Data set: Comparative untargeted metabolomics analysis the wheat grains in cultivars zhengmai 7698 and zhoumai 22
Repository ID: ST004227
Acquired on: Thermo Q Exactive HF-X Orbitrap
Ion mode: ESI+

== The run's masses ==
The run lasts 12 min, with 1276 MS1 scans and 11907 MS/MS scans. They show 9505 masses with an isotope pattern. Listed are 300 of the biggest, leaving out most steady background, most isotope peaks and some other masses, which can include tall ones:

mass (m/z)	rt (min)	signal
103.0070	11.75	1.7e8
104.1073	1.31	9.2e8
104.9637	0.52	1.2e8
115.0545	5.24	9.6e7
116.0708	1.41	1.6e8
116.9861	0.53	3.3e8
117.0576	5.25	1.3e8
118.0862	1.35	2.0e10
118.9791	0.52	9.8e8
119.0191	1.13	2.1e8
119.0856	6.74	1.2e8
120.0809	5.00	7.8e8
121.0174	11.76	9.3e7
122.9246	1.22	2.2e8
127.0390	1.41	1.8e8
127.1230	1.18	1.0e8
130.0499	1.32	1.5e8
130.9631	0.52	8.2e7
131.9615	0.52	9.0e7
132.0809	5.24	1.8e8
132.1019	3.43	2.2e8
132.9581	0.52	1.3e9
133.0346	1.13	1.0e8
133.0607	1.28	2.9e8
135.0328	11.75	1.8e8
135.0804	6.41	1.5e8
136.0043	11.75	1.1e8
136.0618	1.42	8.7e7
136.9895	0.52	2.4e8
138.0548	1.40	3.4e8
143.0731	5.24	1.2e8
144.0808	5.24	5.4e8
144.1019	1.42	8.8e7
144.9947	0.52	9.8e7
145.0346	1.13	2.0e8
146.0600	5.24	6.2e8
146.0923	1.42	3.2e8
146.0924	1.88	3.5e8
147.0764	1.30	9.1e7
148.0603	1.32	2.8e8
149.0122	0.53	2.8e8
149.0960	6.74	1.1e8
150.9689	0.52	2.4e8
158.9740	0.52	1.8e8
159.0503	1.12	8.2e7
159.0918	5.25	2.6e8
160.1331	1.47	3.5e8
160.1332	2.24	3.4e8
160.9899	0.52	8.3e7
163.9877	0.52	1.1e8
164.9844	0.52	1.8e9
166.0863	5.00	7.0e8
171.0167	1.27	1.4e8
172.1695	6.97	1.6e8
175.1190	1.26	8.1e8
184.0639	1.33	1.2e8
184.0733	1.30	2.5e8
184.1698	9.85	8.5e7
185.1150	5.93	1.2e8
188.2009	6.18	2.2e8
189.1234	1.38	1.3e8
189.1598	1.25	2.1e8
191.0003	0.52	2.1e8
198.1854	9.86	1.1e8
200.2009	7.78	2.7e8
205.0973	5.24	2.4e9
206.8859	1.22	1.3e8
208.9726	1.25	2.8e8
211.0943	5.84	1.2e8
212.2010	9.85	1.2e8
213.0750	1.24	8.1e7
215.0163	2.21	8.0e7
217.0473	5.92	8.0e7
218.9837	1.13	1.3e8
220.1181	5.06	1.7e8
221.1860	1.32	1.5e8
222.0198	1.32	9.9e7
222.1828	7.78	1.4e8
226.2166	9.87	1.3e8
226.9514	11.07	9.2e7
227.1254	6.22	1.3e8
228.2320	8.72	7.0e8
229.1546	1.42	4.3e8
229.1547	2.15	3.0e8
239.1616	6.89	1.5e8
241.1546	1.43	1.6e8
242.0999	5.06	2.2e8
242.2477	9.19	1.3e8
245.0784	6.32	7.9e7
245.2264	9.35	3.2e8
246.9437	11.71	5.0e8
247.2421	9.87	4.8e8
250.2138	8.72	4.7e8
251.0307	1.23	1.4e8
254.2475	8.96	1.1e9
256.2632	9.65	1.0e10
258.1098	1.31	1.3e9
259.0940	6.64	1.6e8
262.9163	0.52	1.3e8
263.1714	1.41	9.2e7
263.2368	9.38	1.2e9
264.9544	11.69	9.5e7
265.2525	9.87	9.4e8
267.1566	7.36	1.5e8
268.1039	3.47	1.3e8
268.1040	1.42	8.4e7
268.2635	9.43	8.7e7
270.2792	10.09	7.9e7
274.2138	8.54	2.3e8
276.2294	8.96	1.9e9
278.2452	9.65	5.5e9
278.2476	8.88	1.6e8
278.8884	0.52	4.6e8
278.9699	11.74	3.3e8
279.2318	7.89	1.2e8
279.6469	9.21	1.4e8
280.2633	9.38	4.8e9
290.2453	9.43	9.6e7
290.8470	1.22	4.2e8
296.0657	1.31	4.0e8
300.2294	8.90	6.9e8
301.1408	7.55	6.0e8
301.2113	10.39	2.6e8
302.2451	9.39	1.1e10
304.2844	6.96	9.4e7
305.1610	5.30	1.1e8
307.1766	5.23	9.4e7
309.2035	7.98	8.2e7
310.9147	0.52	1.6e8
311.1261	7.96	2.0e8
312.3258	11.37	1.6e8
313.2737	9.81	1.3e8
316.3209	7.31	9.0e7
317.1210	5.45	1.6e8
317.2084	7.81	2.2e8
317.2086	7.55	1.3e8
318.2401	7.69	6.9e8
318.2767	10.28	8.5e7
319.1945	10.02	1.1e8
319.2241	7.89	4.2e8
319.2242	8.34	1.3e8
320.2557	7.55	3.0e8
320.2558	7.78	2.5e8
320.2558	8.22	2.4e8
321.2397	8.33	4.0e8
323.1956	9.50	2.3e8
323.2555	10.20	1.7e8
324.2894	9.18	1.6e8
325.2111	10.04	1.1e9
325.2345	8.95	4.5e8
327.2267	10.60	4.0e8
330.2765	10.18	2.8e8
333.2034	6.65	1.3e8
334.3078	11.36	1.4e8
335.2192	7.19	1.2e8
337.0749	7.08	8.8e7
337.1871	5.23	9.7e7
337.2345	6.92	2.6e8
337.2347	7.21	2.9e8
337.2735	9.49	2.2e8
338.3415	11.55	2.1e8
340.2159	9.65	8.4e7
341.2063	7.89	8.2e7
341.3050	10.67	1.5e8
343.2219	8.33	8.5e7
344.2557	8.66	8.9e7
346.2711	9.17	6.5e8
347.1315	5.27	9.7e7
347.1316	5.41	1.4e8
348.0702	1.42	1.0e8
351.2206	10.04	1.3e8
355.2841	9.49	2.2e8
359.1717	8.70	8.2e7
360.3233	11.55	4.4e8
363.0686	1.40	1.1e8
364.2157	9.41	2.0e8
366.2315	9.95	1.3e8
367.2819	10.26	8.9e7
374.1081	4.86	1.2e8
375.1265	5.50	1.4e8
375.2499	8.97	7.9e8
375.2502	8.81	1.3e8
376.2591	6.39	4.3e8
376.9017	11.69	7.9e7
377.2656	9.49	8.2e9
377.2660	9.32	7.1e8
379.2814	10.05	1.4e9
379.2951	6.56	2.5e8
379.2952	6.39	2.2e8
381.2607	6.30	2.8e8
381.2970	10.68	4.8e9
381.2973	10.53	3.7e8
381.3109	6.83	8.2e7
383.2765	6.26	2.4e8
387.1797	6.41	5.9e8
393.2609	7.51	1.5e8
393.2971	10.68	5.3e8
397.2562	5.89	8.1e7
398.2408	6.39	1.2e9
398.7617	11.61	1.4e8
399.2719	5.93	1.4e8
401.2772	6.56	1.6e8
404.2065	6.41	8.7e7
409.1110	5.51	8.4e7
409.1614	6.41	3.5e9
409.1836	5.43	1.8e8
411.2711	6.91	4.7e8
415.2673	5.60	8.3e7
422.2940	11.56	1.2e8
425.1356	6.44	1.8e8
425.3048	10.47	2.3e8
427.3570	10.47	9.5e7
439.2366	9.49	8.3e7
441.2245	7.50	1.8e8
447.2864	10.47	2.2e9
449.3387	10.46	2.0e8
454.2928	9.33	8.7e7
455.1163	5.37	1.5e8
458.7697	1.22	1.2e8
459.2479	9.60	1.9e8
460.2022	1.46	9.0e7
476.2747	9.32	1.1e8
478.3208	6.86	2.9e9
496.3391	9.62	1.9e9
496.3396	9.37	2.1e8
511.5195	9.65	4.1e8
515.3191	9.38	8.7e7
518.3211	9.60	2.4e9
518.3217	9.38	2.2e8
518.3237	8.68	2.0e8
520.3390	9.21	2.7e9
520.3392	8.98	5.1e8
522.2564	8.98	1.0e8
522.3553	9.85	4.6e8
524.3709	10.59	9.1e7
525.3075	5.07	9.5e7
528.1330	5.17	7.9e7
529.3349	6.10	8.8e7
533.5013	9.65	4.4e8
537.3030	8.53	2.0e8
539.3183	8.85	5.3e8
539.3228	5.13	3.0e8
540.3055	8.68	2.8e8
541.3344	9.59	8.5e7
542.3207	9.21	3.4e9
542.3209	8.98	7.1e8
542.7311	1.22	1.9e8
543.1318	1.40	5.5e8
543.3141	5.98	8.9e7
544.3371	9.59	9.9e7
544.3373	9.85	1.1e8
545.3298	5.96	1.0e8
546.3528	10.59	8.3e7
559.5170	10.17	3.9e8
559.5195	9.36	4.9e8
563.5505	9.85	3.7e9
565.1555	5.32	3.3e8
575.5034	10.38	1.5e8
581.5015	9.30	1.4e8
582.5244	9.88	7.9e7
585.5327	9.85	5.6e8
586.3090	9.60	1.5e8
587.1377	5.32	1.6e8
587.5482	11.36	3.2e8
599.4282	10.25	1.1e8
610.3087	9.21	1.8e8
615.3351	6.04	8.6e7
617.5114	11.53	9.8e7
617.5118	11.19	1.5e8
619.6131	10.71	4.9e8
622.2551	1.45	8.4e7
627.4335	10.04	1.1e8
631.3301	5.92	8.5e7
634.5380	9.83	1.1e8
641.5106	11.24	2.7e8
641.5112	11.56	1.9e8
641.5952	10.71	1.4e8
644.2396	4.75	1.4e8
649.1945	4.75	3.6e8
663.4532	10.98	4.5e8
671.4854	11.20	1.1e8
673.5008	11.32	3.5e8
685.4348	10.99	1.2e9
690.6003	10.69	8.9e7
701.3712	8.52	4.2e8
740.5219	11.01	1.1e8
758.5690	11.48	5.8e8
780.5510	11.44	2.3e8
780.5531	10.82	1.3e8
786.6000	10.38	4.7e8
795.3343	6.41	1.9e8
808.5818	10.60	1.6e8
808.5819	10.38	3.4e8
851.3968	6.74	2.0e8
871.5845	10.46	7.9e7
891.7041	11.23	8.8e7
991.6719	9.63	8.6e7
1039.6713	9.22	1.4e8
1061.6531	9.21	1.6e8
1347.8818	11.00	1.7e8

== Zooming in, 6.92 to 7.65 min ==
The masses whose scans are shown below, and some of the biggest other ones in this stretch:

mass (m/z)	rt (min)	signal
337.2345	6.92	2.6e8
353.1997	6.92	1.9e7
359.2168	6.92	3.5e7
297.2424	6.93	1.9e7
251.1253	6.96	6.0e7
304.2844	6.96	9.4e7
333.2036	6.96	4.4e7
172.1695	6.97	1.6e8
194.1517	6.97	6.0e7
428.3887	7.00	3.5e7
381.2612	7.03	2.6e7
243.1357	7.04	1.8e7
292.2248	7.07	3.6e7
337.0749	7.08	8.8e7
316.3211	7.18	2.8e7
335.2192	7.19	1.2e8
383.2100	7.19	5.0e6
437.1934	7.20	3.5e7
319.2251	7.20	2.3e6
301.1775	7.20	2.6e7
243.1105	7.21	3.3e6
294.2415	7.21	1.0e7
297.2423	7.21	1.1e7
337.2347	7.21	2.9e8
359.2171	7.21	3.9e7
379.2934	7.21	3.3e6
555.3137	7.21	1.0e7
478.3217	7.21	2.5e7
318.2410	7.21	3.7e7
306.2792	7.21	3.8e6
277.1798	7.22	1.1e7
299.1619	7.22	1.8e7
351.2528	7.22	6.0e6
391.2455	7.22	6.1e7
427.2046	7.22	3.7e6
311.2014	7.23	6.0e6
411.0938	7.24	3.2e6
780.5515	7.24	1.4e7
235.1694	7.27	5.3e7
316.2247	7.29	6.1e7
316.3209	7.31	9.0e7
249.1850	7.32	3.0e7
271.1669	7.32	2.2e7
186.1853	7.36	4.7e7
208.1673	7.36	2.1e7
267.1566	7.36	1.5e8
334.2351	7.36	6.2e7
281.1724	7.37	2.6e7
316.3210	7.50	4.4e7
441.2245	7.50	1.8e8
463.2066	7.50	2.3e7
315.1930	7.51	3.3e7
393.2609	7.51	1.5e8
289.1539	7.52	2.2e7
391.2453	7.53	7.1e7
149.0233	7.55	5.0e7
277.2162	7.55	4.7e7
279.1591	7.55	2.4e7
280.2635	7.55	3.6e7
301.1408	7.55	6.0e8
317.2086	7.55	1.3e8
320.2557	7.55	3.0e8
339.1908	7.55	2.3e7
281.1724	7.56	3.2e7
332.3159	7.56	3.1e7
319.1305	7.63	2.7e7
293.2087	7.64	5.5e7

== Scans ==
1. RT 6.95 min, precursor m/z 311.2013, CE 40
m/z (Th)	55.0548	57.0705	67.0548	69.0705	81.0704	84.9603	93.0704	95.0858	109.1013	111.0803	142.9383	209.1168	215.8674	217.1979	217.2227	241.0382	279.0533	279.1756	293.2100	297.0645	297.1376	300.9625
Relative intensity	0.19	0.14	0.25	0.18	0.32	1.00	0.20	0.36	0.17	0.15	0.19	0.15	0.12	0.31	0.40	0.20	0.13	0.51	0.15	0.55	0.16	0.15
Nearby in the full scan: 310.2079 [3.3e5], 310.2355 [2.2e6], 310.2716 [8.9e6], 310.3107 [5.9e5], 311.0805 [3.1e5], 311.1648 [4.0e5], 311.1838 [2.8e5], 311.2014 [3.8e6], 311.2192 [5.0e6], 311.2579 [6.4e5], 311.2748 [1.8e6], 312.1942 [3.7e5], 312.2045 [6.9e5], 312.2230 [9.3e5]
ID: Best ion formula, uncertain: C21H27O2+. This spectrum alone may not be enough to confirm it. The spectrum may be mixed.

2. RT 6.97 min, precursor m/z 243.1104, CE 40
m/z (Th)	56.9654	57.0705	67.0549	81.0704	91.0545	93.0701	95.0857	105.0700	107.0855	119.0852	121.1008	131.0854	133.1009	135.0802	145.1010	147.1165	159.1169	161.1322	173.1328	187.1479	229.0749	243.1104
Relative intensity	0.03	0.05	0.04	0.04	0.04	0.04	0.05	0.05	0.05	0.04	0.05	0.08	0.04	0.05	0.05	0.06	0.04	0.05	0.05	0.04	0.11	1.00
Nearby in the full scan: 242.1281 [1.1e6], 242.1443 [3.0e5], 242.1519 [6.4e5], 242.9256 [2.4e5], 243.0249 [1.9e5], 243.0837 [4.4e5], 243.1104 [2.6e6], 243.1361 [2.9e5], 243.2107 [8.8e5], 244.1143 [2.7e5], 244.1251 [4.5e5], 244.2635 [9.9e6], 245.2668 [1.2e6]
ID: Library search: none. No confident formula. Small ions: 145.1010 C11H13+, 133.1009 C10H13+, 131.0854 C10H11+, 119.0852 C9H11+, 107.0855 C8H11+, 105.0700 C8H9+, 95.0857 C7H11+, 93.0701 C7H9+, 91.0545 C7H7+, 81.0704 C6H9+, 67.0549 C5H7+, 57.0705 C4H9+.

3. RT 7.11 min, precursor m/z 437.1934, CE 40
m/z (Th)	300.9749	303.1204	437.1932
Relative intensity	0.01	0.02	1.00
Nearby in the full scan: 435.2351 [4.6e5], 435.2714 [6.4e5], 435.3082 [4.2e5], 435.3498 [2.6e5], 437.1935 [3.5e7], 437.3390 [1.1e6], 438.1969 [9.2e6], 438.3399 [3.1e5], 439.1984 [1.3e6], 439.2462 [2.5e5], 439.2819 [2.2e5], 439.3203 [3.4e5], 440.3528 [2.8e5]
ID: Best ion formula, uncertain: C24H30NaO6+. A better scan would help confirm this.
Candidates for C24H30O6 [M+Na]+, with the chance of each:
Dimethyldibenzylidene sorbitol, Cc1ccc(C2OC3COC(c4ccc(C)c(C)c4)OC3C(C(O)CO)O2)cc1C: 0.09
CCc1ccc(C2OC3COC(c4ccc(CC)cc4)OC3C(C(O)CO)O2)cc1: 0.03
not listed: 0.88
Peak formulas, by exact mass:
437.1932 = precursor
303.1204 = C15H20NaO5+

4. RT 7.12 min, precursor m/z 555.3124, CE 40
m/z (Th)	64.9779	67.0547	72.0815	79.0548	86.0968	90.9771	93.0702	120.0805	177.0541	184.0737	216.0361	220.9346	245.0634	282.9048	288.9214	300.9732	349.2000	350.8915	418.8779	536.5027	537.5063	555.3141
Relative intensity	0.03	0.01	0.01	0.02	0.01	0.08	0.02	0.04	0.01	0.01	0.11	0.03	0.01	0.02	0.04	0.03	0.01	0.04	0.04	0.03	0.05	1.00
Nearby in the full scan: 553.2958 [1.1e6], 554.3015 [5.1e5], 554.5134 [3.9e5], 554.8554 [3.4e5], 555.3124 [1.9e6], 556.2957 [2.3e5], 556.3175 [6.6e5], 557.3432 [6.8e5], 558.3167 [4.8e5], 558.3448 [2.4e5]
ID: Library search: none. No confident formula. Small ions: 120.0805 C8H10N+, 93.0702 C7H9+, 86.0968 C5H12N+, 79.0548 C6H7+, 72.0815 C4H10N+, 67.0547 C5H7+.

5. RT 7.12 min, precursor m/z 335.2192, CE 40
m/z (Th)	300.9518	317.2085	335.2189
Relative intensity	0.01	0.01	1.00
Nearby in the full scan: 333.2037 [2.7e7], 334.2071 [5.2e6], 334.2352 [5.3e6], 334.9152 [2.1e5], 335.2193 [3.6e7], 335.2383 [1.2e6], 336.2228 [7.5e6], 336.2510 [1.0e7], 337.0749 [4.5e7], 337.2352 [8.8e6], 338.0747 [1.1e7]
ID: Best ion formula, uncertain: C18H32NaO4+. A better scan would help confirm this.
Peak formulas, by exact mass:
335.2189 = precursor
317.2085 = C18H30NaO3+

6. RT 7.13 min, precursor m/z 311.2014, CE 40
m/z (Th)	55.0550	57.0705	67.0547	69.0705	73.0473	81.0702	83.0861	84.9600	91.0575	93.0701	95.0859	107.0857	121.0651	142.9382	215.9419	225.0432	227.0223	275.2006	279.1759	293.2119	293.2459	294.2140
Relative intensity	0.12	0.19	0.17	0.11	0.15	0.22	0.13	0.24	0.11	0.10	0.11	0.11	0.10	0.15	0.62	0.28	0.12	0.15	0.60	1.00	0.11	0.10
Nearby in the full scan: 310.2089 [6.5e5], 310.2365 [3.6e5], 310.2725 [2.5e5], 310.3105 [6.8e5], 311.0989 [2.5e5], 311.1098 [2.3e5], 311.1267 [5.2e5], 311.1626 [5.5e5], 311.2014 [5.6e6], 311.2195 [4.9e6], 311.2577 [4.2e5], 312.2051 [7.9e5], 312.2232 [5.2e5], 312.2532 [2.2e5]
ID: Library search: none. No confident formula. Losses from the precursor: CH4O to 279.1759. Small ions: 121.0651 C8H9O+, 107.0857 C8H11+, 95.0859 C7H11+, 93.0701 C7H9+, 83.0861 C6H11+, 81.0702 C6H9+, 69.0705 C5H9+, 67.0547 C5H7+, 57.0705 C4H9+, 55.0550 C4H7+. The spectrum may be mixed.

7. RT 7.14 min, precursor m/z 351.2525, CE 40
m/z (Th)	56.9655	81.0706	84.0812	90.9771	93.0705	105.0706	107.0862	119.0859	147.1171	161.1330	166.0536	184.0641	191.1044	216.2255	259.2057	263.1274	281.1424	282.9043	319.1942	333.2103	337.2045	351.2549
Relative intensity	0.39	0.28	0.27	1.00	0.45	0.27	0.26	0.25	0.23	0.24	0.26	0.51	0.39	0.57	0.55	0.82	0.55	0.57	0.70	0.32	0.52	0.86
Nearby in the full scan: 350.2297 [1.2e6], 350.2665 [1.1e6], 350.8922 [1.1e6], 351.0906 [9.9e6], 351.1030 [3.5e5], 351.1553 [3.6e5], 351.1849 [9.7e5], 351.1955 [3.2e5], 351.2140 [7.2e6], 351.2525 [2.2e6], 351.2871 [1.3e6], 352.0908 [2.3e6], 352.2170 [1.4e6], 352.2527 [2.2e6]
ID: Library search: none. No confident formula. Small ions: 161.1330 C12H17+, 147.1171 C11H15+, 119.0859 C9H11+, 107.0862 C8H11+, 105.0706 C8H9+, 93.0705 C7H9+, 84.0812 C5H10N+, 81.0706 C6H9+. The spectrum may be mixed.

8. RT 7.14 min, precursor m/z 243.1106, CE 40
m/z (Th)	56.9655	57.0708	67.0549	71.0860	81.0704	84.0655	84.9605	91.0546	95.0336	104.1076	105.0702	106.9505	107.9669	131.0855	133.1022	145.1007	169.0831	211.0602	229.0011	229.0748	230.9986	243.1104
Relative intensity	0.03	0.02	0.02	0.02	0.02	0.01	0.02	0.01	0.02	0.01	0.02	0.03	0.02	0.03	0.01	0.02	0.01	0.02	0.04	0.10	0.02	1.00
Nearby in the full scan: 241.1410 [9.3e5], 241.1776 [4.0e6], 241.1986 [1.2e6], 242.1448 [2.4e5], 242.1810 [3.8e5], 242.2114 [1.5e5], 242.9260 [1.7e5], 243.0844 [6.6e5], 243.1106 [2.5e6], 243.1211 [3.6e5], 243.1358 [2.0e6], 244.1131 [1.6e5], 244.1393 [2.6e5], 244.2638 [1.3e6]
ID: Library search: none. No confident formula. Small ions: 133.1022 C10H13+, 131.0855 C10H11+, 105.0702 C8H9+, 104.1076 C5H14NO+, 91.0546 C7H7+, 81.0704 C6H9+, 71.0860 C5H11+, 67.0549 C5H7+, 57.0708 C4H9+. The spectrum may be mixed.

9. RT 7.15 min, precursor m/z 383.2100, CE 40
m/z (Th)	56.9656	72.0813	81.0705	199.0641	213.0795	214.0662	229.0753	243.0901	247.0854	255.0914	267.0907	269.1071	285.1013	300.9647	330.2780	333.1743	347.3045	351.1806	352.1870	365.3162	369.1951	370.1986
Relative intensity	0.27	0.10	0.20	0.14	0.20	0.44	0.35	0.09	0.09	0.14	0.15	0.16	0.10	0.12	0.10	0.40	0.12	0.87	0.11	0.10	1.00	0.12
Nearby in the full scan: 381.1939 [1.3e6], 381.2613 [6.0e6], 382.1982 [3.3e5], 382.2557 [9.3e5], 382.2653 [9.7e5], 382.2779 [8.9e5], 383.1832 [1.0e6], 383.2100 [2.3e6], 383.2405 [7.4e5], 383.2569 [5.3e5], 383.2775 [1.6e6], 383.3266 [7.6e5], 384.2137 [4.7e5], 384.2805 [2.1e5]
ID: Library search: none. No confident formula. Small ions: 81.0705 C6H9+, 72.0813 C4H10N+. The spectrum may be mixed.

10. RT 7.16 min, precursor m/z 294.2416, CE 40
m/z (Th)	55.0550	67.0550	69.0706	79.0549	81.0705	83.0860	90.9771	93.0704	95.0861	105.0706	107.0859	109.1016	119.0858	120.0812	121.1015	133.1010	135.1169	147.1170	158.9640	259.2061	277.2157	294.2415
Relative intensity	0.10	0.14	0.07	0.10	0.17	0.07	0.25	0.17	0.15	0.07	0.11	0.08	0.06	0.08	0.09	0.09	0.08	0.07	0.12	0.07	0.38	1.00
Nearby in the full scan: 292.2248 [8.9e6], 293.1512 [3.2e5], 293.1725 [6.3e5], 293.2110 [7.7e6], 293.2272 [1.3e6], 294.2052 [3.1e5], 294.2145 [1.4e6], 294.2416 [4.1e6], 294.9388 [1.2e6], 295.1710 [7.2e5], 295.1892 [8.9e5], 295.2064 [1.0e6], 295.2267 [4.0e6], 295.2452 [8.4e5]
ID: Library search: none. No confident formula. Losses from the precursor: NH3 to 277.2157, H2O + NH3 to 259.2061. Small ions: 147.1170 C11H15+, 135.1169 C10H15+, 133.1010 C10H13+, 121.1015 C9H13+, 120.0812 C8H10N+, 119.0858 C9H11+, 109.1016 C8H13+, 107.0859 C8H11+, 105.0706 C8H9+, 95.0861 C7H11+, 93.0704 C7H9+, 83.0860 C6H11+, 81.0705 C6H9+, 79.0549 C6H7+, 69.0706 C5H9+, 67.0550 C5H7+, 55.0550 C4H7+.

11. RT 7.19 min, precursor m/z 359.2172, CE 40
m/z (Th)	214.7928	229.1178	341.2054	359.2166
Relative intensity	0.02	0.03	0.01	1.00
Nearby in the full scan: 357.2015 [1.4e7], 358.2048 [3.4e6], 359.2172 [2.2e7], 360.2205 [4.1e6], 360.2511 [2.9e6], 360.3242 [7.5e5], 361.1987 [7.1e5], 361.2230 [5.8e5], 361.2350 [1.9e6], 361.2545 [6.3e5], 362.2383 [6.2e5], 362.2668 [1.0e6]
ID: Best ion formula, uncertain: C17H31N2O6+.

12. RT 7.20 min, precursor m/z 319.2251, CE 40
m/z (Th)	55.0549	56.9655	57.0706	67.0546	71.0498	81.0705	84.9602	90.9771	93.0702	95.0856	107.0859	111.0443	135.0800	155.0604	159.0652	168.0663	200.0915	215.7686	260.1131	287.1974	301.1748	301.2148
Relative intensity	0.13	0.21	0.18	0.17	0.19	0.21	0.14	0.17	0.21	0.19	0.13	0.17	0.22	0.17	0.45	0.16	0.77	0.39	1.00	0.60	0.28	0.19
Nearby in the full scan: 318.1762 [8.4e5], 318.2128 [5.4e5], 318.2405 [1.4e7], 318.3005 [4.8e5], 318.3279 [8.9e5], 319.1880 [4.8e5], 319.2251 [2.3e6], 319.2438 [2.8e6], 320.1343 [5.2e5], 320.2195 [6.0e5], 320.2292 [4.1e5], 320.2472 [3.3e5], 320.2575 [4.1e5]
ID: Composition C20H31O3+; not identified further. Possibly formed in the source. The spectrum may be mixed.

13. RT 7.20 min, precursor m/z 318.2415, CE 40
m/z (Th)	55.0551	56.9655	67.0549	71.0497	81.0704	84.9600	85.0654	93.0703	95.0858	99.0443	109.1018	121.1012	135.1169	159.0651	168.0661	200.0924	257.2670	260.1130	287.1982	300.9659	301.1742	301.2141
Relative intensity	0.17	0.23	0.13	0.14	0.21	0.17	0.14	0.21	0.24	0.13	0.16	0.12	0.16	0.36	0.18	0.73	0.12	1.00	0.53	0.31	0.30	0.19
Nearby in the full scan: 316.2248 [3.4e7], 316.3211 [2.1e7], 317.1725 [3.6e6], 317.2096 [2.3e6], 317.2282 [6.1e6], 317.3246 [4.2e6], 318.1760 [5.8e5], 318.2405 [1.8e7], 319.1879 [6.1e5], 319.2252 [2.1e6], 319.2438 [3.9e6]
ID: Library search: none. No confident formula. Small ions: 135.1169 C10H15+, 121.1012 C9H13+, 109.1018 C8H13+, 99.0443 C5H7O2+, 95.0858 C7H11+, 93.0703 C7H9+, 85.0654 C5H9O+, 81.0704 C6H9+, 71.0497 C4H7O+, 67.0549 C5H7+, 55.0551 C4H7+.

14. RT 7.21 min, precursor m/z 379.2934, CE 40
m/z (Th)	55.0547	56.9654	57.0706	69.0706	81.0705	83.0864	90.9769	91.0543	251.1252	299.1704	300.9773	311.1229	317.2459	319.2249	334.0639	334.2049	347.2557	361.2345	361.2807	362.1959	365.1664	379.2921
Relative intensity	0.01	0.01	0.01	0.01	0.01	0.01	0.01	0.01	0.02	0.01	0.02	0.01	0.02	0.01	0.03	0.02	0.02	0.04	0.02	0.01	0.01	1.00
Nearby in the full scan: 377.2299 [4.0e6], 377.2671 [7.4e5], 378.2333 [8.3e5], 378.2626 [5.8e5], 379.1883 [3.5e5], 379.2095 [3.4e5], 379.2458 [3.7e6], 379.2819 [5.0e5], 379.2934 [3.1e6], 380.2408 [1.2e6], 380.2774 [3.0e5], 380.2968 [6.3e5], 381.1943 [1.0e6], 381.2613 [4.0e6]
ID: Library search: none. No confident formula. Small ions: 91.0543 C7H7+, 83.0864 C6H11+, 81.0705 C6H9+, 69.0706 C5H9+, 57.0706 C4H9+, 55.0547 C4H7+. The spectrum may be mixed.

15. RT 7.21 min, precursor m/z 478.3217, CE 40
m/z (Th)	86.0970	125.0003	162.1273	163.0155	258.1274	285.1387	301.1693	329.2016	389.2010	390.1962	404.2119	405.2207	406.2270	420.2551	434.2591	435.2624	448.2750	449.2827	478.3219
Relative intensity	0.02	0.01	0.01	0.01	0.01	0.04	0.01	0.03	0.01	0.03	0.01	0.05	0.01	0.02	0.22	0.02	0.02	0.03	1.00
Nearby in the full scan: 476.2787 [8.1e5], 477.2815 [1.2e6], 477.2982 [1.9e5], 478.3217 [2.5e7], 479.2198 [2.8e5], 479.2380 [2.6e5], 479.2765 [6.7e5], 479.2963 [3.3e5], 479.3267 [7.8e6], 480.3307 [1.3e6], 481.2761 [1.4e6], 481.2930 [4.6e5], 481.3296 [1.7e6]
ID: [M+H]+ of C33H39N3; best candidate, uncertain: CCN=C1C=CC(=C(c2ccc(N(CC)CC)cc2)c2ccc(N(CC)CC)cc2)c2ccccc21. Likely class: Benzene and substituted derivatives.
Candidates, with the chance of each:
CCN=C1C=CC(=C(c2ccc(N(CC)CC)cc2)c2ccc(N(CC)CC)cc2)c2ccccc21 as [M+H]+: 0.55
cascade blue, CCNc1cc(C(=C2C=CC(=[N+](CC)CC)C=C2)c2ccc(N(CC)CC)cc2)cc2ccccc12 as [M]+: 0.05
CCN=C1C=C(c2ccc(N(CC)CC)cc2)C(=Cc2ccc(N(CC)CC)cc2)c2ccccc21 as [M+H]+: 0.05
not listed: 0.35
Peak formulas, by exact mass:
478.3219 = precursor
449.2827 = C31H35N3+•
448.2750 = C31H34N3+
434.2591 = C30H32N3+
329.2016 = C23H25N2+
285.1387 = C20H17N2+
86.0970 = C5H12N+

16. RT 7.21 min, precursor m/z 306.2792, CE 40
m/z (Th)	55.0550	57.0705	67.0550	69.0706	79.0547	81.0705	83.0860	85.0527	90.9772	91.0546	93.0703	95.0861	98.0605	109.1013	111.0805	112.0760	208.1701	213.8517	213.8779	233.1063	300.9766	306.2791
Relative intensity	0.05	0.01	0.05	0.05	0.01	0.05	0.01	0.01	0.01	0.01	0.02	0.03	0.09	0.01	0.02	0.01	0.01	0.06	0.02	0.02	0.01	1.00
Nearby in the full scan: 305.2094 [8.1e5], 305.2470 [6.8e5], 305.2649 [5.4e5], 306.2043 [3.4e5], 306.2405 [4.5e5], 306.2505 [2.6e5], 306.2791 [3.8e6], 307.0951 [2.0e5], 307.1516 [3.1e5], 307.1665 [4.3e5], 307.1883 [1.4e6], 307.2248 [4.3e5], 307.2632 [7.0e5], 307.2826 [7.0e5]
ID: C20H36NO+; most likely C20H35NO as [M+H]+. No structure assigned.
Peak formulas, by exact mass:
306.2791 = precursor
208.1701 = C13H22NO+
112.0760 = C6H10NO+
111.0805 = C7H11O+
109.1013 = C8H13+
98.0605 = C5H8NO+
95.0861 = C7H11+
93.0703 = C7H9+
91.0546 = C7H7+
83.0860 = C6H11+
81.0705 = C6H9+
79.0547 = C6H7+
69.0706 = C5H9+
67.0550 = C5H7+
57.0705 = C4H9+
55.0550 = C4H7+

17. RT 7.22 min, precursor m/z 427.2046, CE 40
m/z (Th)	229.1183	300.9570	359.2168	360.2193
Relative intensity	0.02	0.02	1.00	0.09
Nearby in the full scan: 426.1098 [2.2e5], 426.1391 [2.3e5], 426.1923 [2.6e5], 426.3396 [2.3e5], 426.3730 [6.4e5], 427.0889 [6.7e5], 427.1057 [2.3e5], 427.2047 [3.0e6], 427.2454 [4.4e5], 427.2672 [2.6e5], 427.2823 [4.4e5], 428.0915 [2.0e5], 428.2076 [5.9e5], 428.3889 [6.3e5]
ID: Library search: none. Tentative formulas, best first: C24H31N2O3S+, score 0.83. The first would be C24H30N2O3S as [M+H]+.

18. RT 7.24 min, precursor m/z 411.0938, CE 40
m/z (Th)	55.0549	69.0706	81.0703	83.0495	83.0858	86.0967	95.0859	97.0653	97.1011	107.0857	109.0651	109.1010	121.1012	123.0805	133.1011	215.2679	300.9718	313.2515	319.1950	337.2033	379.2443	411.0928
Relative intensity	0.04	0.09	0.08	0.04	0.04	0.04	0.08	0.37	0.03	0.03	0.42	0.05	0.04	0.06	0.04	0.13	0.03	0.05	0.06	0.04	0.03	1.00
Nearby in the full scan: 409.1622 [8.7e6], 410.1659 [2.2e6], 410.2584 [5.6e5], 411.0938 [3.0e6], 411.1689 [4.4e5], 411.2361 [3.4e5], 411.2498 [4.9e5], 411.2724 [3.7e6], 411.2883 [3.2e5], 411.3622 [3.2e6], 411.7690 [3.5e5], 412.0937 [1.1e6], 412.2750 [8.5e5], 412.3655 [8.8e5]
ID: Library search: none. No confident formula. Small ions: 133.1011 C10H13+, 121.1012 C9H13+, 109.1010 C8H13+, 109.0651 C7H9O+, 107.0857 C8H11+, 97.1011 C7H13+, 97.0653 C6H9O+, 95.0859 C7H11+, 86.0967 C5H12N+, 83.0858 C6H11+, 83.0495 C5H7O+, 81.0703 C6H9+, 69.0706 C5H9+, 55.0549 C4H7+. The spectrum may be mixed.

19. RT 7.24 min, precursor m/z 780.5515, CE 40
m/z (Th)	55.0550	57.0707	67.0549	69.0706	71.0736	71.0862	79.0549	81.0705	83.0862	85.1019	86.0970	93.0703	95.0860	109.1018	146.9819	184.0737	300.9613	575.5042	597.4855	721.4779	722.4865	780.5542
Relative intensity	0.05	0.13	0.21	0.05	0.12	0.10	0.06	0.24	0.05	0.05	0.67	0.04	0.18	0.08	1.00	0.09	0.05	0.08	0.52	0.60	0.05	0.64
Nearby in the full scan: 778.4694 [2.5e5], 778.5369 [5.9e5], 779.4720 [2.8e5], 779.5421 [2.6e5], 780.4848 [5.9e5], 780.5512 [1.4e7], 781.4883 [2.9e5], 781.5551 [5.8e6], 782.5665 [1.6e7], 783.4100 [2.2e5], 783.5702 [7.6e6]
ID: C42H80NNaO8P+; most likely C42H80NO8P as [M+Na]+. No structure assigned. Likely class: Glycerophospholipids.
Peak formulas, by exact mass:
780.5542 = precursor
721.4779 = C39H71NaO8P+
146.9819 = C2H5NaO4P+
109.1018 = C8H13+
95.0860 = C7H11+
93.0703 = C7H9+
86.0970 = C5H12N+
85.1019 = C6H13+
83.0862 = C6H11+
81.0705 = C6H9+
79.0549 = C6H7+
71.0862 = C5H11+
69.0706 = C5H9+
67.0549 = C5H7+
57.0707 = C4H9+
55.0550 = C4H7+

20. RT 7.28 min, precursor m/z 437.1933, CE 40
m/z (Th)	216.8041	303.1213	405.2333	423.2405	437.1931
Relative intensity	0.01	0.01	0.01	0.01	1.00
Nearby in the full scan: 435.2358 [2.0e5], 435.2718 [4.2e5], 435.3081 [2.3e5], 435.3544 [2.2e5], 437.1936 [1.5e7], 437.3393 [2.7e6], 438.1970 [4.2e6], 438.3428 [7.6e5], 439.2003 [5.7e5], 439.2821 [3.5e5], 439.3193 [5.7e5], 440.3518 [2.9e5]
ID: Best ion formula, uncertain: C24H30NaO6+.

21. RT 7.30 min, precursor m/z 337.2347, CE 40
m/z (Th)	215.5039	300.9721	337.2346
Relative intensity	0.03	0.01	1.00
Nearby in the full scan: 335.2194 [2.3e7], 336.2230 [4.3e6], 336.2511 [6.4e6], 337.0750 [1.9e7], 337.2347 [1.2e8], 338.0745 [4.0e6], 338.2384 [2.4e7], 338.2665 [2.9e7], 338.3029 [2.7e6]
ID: Composition C18H34NaO4+; not identified further. Another ion of the same compound would help confirm this.

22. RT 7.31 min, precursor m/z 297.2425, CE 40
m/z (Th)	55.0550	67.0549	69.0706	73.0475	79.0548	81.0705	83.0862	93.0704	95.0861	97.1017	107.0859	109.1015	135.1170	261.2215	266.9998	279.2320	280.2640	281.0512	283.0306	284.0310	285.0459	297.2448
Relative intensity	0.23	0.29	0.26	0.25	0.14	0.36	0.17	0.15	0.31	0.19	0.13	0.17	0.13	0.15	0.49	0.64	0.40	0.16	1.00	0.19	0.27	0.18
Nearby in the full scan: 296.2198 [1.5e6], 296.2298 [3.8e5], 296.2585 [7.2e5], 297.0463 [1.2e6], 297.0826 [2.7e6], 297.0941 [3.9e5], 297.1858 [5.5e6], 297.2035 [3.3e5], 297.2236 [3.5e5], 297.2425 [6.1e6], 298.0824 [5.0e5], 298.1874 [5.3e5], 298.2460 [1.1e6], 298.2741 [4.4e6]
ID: Composition C18H33O3+; not identified further. The spectrum may be mixed.
Peak formulas, by exact mass:
297.2448 = precursor
279.2320 = C18H31O2+
261.2215 = C18H29O+
135.1170 = C10H15+
109.1015 = C8H13+
107.0859 = C8H11+
97.1017 = C7H13+
95.0861 = C7H11+
93.0704 = C7H9+
83.0862 = C6H11+
81.0705 = C6H9+
79.0548 = C6H7+
69.0706 = C5H9+
67.0549 = C5H7+
55.0550 = C4H7+

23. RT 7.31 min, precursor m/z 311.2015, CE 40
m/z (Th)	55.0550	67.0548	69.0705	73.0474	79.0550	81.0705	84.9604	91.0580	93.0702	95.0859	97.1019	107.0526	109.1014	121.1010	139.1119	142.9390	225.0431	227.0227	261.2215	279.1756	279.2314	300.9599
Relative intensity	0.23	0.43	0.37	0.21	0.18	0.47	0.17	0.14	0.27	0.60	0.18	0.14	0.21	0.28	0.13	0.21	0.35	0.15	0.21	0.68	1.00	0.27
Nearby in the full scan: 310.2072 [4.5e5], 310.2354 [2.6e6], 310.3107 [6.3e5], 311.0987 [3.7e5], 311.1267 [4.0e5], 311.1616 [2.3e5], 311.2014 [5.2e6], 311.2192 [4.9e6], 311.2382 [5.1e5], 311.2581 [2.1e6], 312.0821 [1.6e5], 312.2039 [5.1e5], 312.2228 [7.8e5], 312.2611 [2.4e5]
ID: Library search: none. No confident formula. Losses from the precursor: CH4O to 279.1756. Small ions: 121.1010 C9H13+, 109.1014 C8H13+, 97.1019 C7H13+, 95.0859 C7H11+, 93.0702 C7H9+, 81.0705 C6H9+, 79.0550 C6H7+, 69.0705 C5H9+, 67.0548 C5H7+, 55.0550 C4H7+. The spectrum may be mixed.

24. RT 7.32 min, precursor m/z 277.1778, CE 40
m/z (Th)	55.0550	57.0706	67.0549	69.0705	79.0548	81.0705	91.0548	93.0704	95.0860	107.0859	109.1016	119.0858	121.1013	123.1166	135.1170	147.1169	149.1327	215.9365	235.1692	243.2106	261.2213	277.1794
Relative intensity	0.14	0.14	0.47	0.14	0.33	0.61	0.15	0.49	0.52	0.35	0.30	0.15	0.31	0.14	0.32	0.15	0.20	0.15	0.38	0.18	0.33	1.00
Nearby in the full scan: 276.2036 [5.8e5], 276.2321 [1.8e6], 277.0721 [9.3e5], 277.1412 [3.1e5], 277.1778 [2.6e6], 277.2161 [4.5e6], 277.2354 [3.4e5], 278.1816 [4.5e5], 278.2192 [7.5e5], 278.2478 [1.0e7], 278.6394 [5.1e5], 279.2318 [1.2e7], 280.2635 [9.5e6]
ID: Best ion formula, uncertain: C15H26NaO3+. A better scan would help confirm this. The spectrum may be mixed.
Peak formulas, by exact mass:
277.1794 = precursor
235.1692 = C15H23O2+
149.1327 = C11H17+
147.1169 = C11H15+
135.1170 = C10H15+
123.1166 = C9H15+
121.1013 = C9H13+
119.0858 = C9H11+
109.1016 = C8H13+
107.0859 = C8H11+
95.0860 = C7H11+
93.0704 = C7H9+
91.0548 = C7H7+
81.0705 = C6H9+
79.0548 = C6H7+
69.0705 = C5H9+
67.0549 = C5H7+
57.0706 = C4H9+
55.0550 = C4H7+

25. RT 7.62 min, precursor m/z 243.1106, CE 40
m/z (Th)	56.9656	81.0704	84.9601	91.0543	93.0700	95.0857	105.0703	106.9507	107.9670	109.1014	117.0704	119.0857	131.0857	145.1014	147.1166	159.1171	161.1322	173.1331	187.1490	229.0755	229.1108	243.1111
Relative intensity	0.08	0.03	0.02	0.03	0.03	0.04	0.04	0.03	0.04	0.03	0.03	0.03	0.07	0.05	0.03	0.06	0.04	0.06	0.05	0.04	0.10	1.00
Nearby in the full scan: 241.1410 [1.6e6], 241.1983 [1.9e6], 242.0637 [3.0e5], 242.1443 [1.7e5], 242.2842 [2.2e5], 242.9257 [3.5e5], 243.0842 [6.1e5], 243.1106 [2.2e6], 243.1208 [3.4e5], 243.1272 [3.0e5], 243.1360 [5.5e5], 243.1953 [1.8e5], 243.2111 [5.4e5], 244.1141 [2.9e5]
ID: Composition C12H16N2NaO2+; not identified further. Another ion of the same compound would help confirm this. The spectrum may be mixed.
Peak formulas, by exact mass:
243.1111 = precursor
159.1171 = C12H15+
147.1166 = C11H15+
145.1014 = C11H13+
131.0857 = C10H11+
119.0857 = C9H11+
117.0704 = C9H9+
109.1014 = C8H13+
105.0703 = C8H9+
95.0857 = C7H11+
93.0700 = C7H9+
91.0543 = C7H7+
81.0704 = C6H9+

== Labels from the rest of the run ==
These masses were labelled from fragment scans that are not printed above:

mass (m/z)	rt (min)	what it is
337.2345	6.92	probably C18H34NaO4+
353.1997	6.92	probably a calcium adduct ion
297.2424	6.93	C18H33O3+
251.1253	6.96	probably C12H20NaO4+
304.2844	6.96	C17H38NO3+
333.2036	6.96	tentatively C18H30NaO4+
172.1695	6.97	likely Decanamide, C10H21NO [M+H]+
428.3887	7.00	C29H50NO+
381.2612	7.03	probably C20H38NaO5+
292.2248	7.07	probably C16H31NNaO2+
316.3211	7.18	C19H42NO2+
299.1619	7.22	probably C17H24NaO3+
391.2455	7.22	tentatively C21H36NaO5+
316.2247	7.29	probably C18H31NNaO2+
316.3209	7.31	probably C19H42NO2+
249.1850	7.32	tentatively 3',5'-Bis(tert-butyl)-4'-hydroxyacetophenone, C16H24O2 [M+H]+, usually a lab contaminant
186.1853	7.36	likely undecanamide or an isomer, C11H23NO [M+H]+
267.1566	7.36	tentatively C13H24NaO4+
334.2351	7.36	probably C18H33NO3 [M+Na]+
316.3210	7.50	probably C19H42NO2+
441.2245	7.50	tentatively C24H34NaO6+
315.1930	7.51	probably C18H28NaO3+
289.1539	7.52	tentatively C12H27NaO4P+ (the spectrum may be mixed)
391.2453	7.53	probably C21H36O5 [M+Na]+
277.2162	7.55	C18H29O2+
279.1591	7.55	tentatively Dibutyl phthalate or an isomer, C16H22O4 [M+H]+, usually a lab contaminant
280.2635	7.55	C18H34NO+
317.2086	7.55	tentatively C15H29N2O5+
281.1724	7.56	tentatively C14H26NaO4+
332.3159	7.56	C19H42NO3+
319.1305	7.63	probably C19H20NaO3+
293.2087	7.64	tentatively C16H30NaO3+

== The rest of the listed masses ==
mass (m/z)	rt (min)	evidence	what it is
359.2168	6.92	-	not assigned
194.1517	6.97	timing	probably [M+Na]+ of the molecule that gives 172.1695 (likely Decanamide)
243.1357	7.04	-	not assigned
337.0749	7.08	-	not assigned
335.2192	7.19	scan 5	tentatively C18H32NaO4+
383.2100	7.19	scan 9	not assigned
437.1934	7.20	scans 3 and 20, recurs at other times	tentatively C24H30NaO6+ (perhaps background, or a peak's tail)
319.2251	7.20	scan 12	probably C20H31O3+ (the spectrum may be mixed)
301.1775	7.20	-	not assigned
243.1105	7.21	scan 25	probably C12H16N2NaO2+ (the spectrum may be mixed)
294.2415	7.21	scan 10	not assigned
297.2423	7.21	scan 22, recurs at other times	C18H33O3+ (the spectrum may be mixed) (perhaps background, or a peak's tail)
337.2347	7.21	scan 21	probably C18H34NaO4+
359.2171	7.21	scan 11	tentatively C17H31N2O6+
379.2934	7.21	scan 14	not assigned
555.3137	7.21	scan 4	not assigned
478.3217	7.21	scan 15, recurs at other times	tentatively CCN=C1C=CC(=C(c2ccc(N(CC)CC)cc2)c2ccc(N(CC)CC)cc2)c2ccccc21, C33H39N3 [M+H]+, usually a lab contaminant (perhaps background, or a peak's tail)
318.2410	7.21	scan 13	not assigned
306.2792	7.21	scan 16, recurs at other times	probably C20H35NO [M+H]+ (perhaps background, or a peak's tail)
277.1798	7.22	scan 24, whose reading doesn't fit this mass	not assigned
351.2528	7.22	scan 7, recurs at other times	not assigned (perhaps background, or a peak's tail)
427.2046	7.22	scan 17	not assigned
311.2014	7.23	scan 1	tentatively C21H27O2+ (the spectrum may be mixed)
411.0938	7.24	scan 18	not assigned
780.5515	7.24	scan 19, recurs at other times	probably C42H80NO8P [M+Na]+ (perhaps background, or a peak's tail)
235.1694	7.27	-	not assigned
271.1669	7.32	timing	probably [M+Na]+ of the molecule that gives 249.1850 (tentatively 3',5'-Bis(tert-butyl)-4'-hydroxyacetophenone), usually a lab contaminant
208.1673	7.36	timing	probably [M+Na]+ of the molecule that gives 186.1853 (likely undecanamide or an isomer)
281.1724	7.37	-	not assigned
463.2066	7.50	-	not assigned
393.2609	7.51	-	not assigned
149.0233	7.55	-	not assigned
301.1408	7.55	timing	probably [M+Na]+ of the molecule that gives 279.1591 (tentatively Dibutyl phthalate or an isomer), usually a lab contaminant
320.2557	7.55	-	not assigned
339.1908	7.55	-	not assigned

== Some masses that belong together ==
- At 6.97 min, 2 masses probably come from one molecule, likely Decanamide (C10H21NO): 172.1695 [M+H]+ and 194.1517 [M+Na]+.
- At 7.32 min, 2 masses probably come from one molecule, tentatively 3',5'-Bis(tert-butyl)-4'-hydroxyacetophenone (C16H24O2), usually a lab contaminant: 249.1850 [M+H]+ and 271.1669 [M+Na]+.
- At 7.36 min, 2 masses probably come from one molecule, likely undecanamide or an isomer (C11H23NO): 186.1853 [M+H]+ and 208.1673 [M+Na]+.
- At 7.55 min, 2 masses probably come from one molecule, tentatively Dibutyl phthalate or an isomer (C16H22O4), usually a lab contaminant: 279.1591 [M+H]+ and 301.1408 [M+Na]+.